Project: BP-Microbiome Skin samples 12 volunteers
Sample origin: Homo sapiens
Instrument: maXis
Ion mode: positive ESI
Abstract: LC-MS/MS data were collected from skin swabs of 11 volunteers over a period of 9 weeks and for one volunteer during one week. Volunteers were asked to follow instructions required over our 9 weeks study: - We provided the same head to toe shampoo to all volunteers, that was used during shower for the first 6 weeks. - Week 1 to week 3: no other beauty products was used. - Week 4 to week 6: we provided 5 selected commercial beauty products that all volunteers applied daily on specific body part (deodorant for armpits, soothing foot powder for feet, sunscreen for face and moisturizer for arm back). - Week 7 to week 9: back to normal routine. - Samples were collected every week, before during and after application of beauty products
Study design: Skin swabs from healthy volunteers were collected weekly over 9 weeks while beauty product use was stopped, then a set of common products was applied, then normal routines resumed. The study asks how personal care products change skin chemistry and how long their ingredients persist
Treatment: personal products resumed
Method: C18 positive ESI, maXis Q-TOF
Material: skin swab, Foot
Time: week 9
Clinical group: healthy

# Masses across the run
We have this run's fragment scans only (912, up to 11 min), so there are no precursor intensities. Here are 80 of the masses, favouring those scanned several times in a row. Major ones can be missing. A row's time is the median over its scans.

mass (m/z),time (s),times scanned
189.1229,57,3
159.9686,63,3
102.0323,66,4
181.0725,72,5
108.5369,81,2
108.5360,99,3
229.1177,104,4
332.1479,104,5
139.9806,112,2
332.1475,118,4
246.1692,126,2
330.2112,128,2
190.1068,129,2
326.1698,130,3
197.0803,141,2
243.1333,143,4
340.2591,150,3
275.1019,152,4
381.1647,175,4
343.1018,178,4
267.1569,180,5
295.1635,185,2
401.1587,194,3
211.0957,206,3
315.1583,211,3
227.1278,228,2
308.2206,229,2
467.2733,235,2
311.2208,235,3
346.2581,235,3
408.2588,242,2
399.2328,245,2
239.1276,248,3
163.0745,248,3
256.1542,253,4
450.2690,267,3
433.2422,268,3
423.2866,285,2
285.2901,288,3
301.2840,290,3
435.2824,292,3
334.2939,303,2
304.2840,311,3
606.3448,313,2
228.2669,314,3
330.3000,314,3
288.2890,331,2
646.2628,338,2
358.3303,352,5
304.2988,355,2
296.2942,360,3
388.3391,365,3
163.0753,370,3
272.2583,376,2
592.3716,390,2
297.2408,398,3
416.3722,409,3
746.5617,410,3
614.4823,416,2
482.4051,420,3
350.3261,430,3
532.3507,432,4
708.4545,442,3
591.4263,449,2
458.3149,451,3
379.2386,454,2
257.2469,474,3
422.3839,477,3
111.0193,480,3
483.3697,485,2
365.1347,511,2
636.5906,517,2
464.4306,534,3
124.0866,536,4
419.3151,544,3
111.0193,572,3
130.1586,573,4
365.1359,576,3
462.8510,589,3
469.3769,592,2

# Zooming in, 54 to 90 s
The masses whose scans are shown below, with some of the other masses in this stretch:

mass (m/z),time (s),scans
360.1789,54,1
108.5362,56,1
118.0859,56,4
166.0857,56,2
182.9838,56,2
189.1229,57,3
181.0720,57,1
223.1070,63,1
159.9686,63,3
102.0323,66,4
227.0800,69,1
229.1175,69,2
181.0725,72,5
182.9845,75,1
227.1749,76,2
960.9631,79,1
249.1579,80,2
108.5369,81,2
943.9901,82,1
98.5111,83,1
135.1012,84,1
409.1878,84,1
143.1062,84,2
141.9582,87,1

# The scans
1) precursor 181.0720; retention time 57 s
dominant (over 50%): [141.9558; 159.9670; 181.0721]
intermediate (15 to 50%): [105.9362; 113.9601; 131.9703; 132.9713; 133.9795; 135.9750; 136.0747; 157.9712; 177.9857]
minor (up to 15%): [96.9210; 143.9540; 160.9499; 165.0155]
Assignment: Tentative composition C7H9N4O2+. This spectrum alone may not be enough to confirm it. Some main peaks are unassigned, so the spectrum may be mixed.

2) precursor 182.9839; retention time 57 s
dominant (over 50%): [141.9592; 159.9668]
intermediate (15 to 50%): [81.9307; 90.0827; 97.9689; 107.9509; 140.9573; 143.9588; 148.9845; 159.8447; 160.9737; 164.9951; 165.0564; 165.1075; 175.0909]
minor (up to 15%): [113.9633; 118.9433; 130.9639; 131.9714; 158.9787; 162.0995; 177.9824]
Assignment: Reads as inorganic or metal-containing ion. This scan alone may not settle the call. Confidence 0.76.

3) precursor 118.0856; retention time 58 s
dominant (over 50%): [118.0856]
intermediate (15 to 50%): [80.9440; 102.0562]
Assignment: The ion is C5H12NO2+. This scan alone may not settle the call. Confidence 0.97.
Peak formulas, by exact mass: 102.0562 C4H8NO2+ | 118.0856 C5H12NO2+ (precursor)

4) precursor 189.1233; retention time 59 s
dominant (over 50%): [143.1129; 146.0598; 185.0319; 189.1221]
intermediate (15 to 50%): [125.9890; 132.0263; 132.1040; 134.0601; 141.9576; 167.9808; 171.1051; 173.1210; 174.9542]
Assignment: Tentative composition C8H17N2O3+. Some main peaks are unassigned, so the spectrum may be mixed.

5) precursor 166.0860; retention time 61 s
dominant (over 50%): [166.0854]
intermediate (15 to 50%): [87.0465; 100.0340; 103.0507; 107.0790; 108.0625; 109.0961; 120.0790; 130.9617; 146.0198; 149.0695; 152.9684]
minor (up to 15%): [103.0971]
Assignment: Tentative composition C9H12NO2+. Some main peaks are unassigned, so the spectrum may be mixed.

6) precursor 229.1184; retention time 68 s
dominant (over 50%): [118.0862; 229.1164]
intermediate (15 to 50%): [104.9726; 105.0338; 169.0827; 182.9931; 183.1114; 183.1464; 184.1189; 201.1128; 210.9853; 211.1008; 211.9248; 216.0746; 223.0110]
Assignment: The ion is C10H17N2O4+. This scan alone may not settle the call.

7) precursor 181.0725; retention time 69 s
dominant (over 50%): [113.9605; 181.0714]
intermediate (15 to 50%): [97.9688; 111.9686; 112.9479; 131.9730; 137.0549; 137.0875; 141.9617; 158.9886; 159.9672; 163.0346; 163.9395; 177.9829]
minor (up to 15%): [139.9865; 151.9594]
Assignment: Reads as inorganic or metal-containing ion. This scan alone may not settle the call. Confidence 0.72.

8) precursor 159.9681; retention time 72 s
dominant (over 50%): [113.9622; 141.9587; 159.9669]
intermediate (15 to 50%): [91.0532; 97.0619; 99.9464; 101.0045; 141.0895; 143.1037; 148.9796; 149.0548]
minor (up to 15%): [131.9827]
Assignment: Reads as inorganic or metal-containing ion. This scan alone may not settle the call. Confidence 0.71.

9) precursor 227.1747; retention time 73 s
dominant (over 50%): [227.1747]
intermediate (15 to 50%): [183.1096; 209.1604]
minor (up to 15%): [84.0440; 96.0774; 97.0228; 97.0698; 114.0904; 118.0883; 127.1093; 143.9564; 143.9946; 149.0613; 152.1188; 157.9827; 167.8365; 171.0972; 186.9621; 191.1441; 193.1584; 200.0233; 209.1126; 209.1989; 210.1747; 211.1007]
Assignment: Tentative composition C12H23N2O2+. This scan alone may not settle the call.

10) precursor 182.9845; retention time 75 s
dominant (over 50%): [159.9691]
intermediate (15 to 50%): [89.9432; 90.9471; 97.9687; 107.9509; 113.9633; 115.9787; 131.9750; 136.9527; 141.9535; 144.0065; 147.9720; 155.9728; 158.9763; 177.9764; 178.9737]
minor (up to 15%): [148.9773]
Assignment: Reads as inorganic or metal-containing ion. This scan alone may not settle the call. Confidence 0.78.

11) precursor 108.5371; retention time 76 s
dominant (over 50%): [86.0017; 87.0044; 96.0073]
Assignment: Reads as inorganic or metal-containing ion. This scan alone may not settle the call. Confidence 0.78.

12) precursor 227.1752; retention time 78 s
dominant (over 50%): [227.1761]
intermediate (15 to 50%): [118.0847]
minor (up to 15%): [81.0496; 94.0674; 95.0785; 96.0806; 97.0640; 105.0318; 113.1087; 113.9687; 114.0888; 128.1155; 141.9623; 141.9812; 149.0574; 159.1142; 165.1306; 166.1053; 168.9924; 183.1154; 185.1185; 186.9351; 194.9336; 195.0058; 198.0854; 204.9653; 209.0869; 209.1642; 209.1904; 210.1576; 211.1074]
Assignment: Tentative composition C12H23N2O2+.

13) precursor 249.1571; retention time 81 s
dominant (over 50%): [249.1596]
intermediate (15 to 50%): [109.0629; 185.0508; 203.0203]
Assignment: Tentative composition C12H22N2NaO2+. This ion alone may not settle the call.

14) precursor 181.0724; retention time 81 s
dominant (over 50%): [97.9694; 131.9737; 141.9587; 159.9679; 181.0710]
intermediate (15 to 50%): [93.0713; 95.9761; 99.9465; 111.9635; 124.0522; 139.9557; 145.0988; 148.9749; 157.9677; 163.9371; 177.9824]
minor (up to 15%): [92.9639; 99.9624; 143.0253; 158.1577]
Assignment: Reads as inorganic or metal-containing ion. This scan alone may not settle the call. Confidence 0.72.

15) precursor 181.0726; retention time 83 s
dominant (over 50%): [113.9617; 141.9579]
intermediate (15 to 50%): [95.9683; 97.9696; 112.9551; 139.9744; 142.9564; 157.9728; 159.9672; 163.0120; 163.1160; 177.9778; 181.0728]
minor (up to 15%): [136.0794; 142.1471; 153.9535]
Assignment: Reads as inorganic or metal-containing ion. This scan alone may not settle the call. Confidence 0.66.

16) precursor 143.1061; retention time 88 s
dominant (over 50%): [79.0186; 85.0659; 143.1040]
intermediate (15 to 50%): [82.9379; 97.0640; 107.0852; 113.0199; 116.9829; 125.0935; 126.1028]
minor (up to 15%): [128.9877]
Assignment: Mass differences fit 2 H2O to 107.0852, C2H6O to 97.0640. Low-mass fragments fit 85.0659 C5H9O+.

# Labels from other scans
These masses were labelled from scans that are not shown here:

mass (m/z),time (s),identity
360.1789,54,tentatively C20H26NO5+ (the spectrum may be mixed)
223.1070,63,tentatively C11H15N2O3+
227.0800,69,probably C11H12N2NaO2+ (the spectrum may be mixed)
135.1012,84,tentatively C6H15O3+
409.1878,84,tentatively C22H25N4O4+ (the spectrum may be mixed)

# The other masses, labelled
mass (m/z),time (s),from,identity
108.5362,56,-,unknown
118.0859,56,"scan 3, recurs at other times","probably C5H12NO2+ (perhaps background, or a peak's tail)"
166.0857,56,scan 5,tentatively C9H12NO2+ (the spectrum may be mixed)
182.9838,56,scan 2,probably an inorganic or metal-containing ion
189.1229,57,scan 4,tentatively C8H17N2O3+ (the spectrum may be mixed)
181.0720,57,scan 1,tentatively C7H9N4O2+ (the spectrum may be mixed)
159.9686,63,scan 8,probably an inorganic or metal-containing ion
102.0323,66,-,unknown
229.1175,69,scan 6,probably C10H17N2O4+
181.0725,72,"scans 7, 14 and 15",probably an inorganic or metal-containing ion
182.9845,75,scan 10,probably an inorganic or metal-containing ion
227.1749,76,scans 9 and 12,tentatively C12H23N2O2+
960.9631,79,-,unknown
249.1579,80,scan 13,tentatively C12H22N2NaO2+
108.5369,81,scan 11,probably an inorganic or metal-containing ion
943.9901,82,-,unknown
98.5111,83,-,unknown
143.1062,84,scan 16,unknown
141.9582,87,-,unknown